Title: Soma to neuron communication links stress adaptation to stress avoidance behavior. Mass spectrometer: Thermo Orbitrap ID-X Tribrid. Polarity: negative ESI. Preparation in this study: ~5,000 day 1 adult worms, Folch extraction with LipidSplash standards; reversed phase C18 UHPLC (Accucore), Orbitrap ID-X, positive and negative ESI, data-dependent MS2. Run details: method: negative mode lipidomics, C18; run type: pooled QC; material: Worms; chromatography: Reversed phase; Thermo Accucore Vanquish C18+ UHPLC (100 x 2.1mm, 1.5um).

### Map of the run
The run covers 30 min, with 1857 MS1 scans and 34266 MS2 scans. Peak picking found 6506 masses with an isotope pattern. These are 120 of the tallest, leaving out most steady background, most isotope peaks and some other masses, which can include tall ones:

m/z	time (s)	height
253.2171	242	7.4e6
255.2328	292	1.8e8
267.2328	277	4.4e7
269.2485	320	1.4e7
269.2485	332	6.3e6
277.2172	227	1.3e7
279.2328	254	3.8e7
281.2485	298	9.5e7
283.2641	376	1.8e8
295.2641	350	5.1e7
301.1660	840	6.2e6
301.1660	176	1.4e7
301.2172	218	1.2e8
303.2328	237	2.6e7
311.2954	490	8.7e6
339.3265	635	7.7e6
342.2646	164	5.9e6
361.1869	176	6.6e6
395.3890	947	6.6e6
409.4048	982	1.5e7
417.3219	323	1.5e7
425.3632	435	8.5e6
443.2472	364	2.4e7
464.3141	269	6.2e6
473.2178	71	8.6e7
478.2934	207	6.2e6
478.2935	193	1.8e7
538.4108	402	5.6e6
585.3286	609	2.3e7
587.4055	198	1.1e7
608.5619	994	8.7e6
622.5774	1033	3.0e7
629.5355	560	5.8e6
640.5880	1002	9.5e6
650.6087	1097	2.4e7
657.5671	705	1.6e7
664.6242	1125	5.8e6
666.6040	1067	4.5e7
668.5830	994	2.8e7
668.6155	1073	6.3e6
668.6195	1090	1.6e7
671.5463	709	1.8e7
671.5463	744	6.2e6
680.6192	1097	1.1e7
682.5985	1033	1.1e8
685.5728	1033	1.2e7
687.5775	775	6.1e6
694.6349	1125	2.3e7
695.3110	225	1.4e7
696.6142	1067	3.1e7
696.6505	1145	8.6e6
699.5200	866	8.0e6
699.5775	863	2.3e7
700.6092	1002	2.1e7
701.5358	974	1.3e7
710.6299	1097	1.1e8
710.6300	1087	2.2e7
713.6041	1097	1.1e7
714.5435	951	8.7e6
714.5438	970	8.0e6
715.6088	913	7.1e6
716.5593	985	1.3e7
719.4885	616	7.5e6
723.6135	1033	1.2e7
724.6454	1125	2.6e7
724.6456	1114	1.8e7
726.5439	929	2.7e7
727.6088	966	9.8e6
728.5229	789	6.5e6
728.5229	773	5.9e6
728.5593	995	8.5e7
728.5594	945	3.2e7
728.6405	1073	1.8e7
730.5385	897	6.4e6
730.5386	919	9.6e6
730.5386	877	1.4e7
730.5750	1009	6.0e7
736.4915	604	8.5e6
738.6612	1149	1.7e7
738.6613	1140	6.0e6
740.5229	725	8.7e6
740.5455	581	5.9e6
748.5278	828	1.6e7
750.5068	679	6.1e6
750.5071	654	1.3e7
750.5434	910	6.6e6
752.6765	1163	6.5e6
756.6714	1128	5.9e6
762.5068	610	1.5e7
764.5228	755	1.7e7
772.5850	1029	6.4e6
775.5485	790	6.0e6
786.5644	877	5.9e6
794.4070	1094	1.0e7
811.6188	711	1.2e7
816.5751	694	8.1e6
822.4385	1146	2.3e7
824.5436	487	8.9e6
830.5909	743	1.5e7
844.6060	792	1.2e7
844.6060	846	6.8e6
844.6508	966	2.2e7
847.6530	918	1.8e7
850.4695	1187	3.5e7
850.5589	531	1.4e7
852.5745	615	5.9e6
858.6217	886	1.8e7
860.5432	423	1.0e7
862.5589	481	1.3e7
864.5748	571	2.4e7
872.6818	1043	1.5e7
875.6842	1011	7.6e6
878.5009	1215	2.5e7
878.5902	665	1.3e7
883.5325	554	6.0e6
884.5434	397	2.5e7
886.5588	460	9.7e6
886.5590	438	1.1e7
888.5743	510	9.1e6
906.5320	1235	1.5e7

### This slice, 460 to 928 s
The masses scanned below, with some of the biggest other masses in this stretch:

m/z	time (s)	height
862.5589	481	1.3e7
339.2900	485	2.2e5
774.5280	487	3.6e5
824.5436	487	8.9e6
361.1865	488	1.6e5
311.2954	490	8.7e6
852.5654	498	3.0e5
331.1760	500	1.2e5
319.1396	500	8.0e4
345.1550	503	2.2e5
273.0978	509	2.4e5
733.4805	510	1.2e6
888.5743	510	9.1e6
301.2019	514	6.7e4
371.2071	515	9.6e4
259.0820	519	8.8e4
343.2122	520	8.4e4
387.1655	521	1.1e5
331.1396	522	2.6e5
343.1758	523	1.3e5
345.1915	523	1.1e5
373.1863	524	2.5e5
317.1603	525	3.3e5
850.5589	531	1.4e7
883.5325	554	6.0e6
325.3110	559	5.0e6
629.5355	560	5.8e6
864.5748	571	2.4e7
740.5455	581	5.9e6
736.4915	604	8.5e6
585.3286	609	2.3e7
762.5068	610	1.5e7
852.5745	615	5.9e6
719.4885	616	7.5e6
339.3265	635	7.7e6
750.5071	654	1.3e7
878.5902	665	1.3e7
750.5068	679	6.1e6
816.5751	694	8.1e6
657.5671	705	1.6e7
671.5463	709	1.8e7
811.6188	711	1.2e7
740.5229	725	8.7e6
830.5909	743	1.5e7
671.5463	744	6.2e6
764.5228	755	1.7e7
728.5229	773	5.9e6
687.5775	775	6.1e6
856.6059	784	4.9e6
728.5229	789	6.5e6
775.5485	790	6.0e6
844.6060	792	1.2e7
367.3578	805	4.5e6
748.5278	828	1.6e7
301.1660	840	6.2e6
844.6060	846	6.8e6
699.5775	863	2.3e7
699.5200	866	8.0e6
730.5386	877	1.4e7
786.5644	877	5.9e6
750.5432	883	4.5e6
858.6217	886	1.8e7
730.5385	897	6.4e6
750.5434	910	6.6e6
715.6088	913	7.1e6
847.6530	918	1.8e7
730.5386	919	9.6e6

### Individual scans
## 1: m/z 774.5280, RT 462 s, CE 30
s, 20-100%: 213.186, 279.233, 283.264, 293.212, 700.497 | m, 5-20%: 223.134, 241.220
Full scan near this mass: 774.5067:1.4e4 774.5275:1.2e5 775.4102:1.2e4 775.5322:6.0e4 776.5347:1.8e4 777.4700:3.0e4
Composition C41H77NO10P-; not identified further. (p = 0.98). Class: Glycerophospholipids.
Fragment ions:
- 213.186 C13H25O2-
- 223.134 C13H19O3-
- 279.233 C18H31O2-
- 283.264 C18H35O2-
- 293.212 C18H29O3-

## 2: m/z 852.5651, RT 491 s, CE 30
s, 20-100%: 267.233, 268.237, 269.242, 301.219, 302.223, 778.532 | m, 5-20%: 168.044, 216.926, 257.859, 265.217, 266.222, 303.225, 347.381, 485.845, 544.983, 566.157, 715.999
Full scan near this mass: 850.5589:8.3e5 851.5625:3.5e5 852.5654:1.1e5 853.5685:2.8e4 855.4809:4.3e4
Tentative composition C47H81NO10P-. The selected precursor is its M+2 isotope peak.

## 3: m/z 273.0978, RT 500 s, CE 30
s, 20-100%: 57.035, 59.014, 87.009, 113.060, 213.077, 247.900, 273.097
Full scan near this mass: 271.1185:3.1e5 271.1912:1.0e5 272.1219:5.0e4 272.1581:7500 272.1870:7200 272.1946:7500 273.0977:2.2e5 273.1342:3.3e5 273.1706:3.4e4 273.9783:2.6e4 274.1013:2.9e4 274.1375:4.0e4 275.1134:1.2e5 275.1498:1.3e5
Composition C12H17O7-; not identified further. (p = 0.99).
Fragment ions:
- 57.035 C3H5O-
- 59.014 C2H3O2-
- 87.009 C3H3O3- loss of C9H14O4
- 113.060 C6H9O2- loss of C6H8O5
- 213.077 C10H13O5- loss of C2H4O2
- 273.097 C12H17O7- precursor

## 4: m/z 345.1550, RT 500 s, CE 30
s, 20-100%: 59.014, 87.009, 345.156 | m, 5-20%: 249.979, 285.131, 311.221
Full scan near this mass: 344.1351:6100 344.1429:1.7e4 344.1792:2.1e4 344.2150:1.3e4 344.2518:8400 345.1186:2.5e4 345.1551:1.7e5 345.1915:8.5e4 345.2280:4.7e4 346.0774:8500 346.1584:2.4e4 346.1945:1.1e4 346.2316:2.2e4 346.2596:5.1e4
Composition C16H25O8-; not identified further. (p = 0.93).
Fragment ions:
- 59.014 C2H3O2-
- 87.009 C3H3O3-
- 345.156 C16H25O8- precursor

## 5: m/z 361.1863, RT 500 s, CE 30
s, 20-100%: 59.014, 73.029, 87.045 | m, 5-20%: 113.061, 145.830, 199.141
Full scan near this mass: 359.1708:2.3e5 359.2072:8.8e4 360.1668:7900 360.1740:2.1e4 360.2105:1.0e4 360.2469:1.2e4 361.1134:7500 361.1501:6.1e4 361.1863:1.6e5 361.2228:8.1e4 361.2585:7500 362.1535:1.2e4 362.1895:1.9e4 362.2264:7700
Composition C17H29O8-; not identified further. (p = 0.99).
Fragment ions:
- 59.014 C2H3O2-
- 73.029 C3H5O2-
- 87.045 C4H7O2-
- 113.061 C6H9O2-

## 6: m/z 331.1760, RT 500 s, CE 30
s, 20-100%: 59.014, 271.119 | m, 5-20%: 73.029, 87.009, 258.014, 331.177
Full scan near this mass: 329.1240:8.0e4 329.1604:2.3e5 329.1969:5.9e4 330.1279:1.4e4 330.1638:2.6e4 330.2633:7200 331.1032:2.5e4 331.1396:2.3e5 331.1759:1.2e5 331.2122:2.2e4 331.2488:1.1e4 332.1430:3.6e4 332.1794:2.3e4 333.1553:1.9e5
Composition C16H27O7-; not identified further. (p = 0.98).
Fragment ions:
- 59.014 C2H3O2-
- 73.029 C3H5O2-
- 87.009 C3H3O3-
- 271.119 C13H19O6- loss of C3H8O
- 331.177 C16H27O7- precursor

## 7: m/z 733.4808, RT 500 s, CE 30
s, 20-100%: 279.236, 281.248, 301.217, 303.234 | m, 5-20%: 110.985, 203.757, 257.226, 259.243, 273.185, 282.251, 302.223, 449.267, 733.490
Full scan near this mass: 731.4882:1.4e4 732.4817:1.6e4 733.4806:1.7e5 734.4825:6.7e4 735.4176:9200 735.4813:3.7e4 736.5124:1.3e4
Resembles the [M-H]- spectrum of *OCC(COP(=O)(O)OC)O* with * = 2 chains, 40:7 in total (m/z 759.4970); the precursor differs by -C2H2. Likely C42H71O8P, observed as [M-H]-. Suggests C2H2 fewer. The formula is firmer than the structure.
Fragment ions:
- 257.226 C19H29-
- 259.243 C19H31-
- 281.248 C18H33O2-
- 301.217 C20H29O2-
- 303.234 C20H31O2-
- 449.267 C22H42O7P-

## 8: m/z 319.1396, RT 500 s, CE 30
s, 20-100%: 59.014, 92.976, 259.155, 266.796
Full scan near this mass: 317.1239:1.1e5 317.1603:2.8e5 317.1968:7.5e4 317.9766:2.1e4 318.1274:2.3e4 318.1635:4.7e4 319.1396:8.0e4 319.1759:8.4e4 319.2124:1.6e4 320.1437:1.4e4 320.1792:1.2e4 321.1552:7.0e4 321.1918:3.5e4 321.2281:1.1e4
Tentative composition C14H23O8-. (p = 0.87) The spectrum may be mixed.
Fragment ions:
- 59.014 C2H3O2-

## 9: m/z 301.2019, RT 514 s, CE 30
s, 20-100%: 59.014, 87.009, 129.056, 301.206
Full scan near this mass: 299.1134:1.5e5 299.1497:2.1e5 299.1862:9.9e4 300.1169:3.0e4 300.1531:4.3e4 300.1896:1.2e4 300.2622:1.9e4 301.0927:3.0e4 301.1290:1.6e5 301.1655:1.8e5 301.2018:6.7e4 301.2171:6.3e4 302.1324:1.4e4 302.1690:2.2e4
Tentative composition C16H29O5-. (p = 0.85) The spectrum may be mixed.
Fragment ions:
- 59.014 C2H3O2-
- 87.009 C3H3O3-
- 129.056 C6H9O3- loss of C10H20O2

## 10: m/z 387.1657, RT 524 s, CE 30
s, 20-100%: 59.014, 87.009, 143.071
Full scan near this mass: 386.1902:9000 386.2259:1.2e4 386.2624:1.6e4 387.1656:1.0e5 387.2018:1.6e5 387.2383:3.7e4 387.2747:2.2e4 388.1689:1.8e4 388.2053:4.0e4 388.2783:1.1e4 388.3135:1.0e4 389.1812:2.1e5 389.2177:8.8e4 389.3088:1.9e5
Composition C18H27O9-; not identified further. (p = 0.99).
Fragment ions:
- 59.014 C2H3O2-
- 87.009 C3H3O3-
- 143.071 C7H11O3-

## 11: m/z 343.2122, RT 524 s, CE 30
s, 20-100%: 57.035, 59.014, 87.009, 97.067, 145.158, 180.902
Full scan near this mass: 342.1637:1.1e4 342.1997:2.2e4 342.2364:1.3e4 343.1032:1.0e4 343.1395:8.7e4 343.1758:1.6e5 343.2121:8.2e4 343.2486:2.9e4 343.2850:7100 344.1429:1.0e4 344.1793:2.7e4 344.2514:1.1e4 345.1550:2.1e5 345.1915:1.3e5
Composition C18H31O6-; not identified further. (p = 0.99).
Fragment ions:
- 57.035 C3H5O-
- 59.014 C2H3O2-
- 87.009 C3H3O3-
- 97.067 C6H9O-

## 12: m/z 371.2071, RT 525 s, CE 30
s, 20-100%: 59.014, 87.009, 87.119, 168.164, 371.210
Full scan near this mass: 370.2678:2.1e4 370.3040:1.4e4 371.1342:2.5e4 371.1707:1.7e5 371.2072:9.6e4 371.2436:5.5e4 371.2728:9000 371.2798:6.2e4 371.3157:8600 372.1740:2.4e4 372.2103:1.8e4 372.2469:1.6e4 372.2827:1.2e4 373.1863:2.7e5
Composition C19H31O7-; not identified further. (p = 0.97).
Fragment ions:
- 59.014 C2H3O2-
- 87.009 C3H3O3-
- 371.210 C19H31O7- precursor

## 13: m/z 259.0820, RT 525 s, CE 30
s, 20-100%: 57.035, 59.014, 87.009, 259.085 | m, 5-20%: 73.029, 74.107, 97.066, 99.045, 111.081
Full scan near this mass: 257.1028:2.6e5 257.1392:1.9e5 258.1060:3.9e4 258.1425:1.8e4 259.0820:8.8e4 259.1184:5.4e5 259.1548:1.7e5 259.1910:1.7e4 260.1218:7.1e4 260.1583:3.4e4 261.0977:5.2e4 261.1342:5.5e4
Composition C11H15O7-; not identified further. (p = 0.99).
Fragment ions:
- 57.035 C3H5O-
- 59.014 C2H3O2-
- 73.029 C3H5O2- loss of C8H10O5
- 87.009 C3H3O3- loss of C8H12O4
- 97.066 C6H9O- loss of C5H6O6
- 99.045 C5H7O2- loss of C6H8O5
- 111.081 C7H11O- loss of C4H4O6
- 259.085 C11H15O7- precursor

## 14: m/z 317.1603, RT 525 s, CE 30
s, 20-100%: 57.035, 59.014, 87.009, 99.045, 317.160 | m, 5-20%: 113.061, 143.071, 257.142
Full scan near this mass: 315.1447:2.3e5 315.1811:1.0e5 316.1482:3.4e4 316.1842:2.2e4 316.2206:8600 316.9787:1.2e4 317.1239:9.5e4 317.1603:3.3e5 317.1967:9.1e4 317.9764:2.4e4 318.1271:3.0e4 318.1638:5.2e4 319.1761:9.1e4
Composition C15H25O7-; not identified further. (p = 0.92).
Fragment ions:
- 57.035 C3H5O-
- 59.014 C2H3O2-
- 87.009 C3H3O3-
- 99.045 C5H7O2-
- 113.061 C6H9O2-
- 143.071 C7H11O3- loss of C8H14O4
- 317.160 C15H25O7- precursor

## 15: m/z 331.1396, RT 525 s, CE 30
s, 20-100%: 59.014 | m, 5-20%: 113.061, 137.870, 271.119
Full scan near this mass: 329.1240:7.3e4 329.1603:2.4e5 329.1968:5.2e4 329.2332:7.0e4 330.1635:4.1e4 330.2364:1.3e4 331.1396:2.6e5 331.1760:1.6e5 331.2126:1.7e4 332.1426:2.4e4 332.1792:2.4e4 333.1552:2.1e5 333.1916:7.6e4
Composition C15H23O8-; not identified further. (p = 0.99).
Fragment ions:
- 59.014 C2H3O2-
- 113.061 C6H9O2-
- 271.119 C13H19O6- loss of C2H4O2

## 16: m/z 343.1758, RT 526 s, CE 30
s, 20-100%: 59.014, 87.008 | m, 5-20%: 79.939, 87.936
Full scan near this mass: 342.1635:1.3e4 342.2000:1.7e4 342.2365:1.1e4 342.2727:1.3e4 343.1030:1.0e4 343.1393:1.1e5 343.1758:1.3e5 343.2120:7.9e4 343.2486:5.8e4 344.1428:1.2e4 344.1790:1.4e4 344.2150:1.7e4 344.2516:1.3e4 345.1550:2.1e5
Composition C17H27O7-; not identified further. (p = 0.94).
Fragment ions:
- 59.014 C2H3O2-
- 87.008 C3H3O3-

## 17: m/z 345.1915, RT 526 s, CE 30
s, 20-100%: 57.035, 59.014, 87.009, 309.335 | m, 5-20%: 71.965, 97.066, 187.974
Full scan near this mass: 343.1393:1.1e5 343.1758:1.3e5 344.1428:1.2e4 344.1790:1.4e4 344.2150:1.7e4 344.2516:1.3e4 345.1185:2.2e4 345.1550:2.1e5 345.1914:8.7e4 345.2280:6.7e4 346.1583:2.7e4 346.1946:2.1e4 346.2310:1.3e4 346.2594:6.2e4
Composition C17H29O7-; not identified further. (p = 0.96).
Fragment ions:
- 57.035 C3H5O-
- 59.014 C2H3O2-
- 87.009 C3H3O3-
- 97.066 C6H9O-

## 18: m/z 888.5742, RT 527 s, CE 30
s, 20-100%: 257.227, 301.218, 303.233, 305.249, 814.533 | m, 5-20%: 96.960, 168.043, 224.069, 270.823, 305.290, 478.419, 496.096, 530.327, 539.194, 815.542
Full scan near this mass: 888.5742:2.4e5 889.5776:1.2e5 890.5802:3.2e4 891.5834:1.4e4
C50H83NO10P-; most likely C48H80NO8P as [M+CH3COO]-. No structure assigned. (p = 0.96). Class: Glycerophospholipids.
Fragment ions:
- 168.043 C4H11NO4P-
- 224.069 C7H15NO5P-
- 257.227 C19H29-
- 301.218 C20H29O2-
- 303.233 C20H31O2-
- 305.249 C20H33O2-

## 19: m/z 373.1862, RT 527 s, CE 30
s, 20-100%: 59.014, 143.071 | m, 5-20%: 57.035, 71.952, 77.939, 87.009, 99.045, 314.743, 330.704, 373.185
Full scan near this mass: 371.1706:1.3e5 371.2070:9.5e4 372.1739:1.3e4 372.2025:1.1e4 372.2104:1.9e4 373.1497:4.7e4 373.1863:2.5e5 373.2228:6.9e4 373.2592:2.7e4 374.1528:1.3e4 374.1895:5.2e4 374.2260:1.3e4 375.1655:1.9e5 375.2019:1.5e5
Composition C18H29O8-; not identified further. (p = 0.97).
Fragment ions:
- 57.035 C3H5O-
- 59.014 C2H3O2-
- 87.009 C3H3O3-
- 99.045 C5H7O2-
- 143.071 C7H11O3-
- 373.185 C18H29O8- precursor

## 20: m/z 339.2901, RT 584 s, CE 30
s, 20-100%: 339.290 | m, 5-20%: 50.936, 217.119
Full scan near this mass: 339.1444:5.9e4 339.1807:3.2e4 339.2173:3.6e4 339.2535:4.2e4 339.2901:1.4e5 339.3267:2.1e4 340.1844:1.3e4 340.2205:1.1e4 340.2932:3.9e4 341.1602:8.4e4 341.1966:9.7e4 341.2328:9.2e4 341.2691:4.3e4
Tentative composition C21H39O3-. This scan alone may not settle the call. The spectrum may be mixed.

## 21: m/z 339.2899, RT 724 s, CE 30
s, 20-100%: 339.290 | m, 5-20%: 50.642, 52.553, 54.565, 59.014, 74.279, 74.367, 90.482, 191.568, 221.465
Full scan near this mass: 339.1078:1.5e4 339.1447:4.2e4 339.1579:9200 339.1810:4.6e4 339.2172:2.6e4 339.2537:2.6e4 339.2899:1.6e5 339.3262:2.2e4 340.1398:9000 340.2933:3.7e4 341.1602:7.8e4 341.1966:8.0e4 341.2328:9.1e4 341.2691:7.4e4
Tentative composition C21H39O3-. This scan alone may not settle the call. The spectrum may be mixed.

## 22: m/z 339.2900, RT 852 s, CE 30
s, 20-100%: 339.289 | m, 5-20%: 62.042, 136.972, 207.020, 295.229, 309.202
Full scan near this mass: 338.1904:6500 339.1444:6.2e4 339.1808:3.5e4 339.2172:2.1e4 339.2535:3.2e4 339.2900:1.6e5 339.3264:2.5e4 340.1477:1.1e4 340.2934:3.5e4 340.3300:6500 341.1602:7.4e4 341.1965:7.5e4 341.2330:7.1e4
Tentative composition C21H39O3-. The spectrum may be mixed.

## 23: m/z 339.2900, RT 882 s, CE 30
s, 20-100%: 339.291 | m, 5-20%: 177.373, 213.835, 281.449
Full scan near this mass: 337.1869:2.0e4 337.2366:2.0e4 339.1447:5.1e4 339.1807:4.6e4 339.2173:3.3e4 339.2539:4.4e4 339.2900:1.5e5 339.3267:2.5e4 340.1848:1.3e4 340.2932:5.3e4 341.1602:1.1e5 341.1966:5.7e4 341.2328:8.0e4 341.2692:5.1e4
Tentative composition C21H39O3-. This scan alone may not settle the call. The spectrum may be mixed.

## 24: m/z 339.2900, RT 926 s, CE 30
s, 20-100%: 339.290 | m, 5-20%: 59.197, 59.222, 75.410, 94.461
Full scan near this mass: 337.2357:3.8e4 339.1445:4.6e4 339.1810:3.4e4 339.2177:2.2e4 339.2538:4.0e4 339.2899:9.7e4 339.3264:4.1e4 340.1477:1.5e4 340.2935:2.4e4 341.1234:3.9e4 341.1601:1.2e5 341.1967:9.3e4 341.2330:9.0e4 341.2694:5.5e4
Tentative composition C21H39O3-. This scan alone may not settle the call. The spectrum may be mixed.

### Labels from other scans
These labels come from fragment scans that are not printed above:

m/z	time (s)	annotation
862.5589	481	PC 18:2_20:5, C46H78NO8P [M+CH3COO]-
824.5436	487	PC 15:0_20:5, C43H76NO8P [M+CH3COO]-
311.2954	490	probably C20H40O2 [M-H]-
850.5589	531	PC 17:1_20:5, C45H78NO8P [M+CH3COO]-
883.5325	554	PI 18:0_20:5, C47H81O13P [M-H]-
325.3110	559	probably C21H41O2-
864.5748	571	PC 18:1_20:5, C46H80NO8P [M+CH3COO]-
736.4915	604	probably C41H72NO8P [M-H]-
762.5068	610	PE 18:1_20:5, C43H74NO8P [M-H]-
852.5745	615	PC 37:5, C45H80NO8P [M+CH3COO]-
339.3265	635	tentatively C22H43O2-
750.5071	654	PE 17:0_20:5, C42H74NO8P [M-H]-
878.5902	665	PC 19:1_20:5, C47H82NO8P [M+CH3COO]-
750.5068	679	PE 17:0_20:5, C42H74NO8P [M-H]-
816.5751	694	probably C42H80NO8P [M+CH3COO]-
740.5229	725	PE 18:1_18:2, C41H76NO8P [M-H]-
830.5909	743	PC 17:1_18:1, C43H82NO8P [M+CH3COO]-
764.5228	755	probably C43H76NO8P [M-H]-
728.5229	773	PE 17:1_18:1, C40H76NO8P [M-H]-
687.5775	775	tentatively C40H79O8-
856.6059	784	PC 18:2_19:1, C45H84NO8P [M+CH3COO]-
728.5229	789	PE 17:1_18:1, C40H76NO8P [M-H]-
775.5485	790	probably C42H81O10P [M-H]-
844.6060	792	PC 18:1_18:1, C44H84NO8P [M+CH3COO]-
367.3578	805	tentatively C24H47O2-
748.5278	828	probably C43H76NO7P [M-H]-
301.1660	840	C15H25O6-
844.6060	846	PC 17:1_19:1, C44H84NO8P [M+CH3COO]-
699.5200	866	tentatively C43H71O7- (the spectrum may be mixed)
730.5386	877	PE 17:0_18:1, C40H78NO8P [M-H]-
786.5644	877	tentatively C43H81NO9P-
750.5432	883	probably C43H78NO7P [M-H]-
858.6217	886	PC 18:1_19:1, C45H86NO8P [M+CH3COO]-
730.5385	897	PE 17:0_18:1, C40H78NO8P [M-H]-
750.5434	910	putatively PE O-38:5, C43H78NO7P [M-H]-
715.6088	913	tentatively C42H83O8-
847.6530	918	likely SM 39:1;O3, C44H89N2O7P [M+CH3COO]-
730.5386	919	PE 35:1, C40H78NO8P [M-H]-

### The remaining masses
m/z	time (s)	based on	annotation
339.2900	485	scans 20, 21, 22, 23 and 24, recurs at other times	tentatively C21H39O3- (the spectrum may be mixed) (perhaps background, or a peak's tail)
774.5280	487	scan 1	C41H77NO10P-
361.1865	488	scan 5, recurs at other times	C17H29O8- (perhaps background, or a peak's tail)
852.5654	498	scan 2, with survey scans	probably an isotope peak of 850.5588
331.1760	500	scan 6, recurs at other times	C16H27O7- (perhaps background, or a peak's tail)
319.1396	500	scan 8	tentatively C14H23O8- (the spectrum may be mixed)
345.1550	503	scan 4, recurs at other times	C16H25O8- (perhaps background, or a peak's tail)
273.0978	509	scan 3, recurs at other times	C12H17O7- (perhaps background, or a peak's tail)
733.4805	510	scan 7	probably C42H71O8P [M-H]-
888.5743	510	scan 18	probably C48H80NO8P [M+CH3COO]-
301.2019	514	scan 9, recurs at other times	tentatively C16H29O5- (the spectrum may be mixed) (perhaps background, or a peak's tail)
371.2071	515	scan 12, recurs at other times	C19H31O7- (perhaps background, or a peak's tail)
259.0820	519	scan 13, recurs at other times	C11H15O7- (perhaps background, or a peak's tail)
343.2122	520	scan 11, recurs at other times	C18H31O6- (perhaps background, or a peak's tail)
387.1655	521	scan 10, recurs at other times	C18H27O9- (perhaps background, or a peak's tail)
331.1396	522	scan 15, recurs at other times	C15H23O8- (perhaps background, or a peak's tail)
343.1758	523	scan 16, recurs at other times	C17H27O7- (perhaps background, or a peak's tail)
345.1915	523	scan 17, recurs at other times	C17H29O7- (perhaps background, or a peak's tail)
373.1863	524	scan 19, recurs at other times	C18H29O8- (perhaps background, or a peak's tail)
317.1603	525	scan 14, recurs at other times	C15H25O7- (perhaps background, or a peak's tail)
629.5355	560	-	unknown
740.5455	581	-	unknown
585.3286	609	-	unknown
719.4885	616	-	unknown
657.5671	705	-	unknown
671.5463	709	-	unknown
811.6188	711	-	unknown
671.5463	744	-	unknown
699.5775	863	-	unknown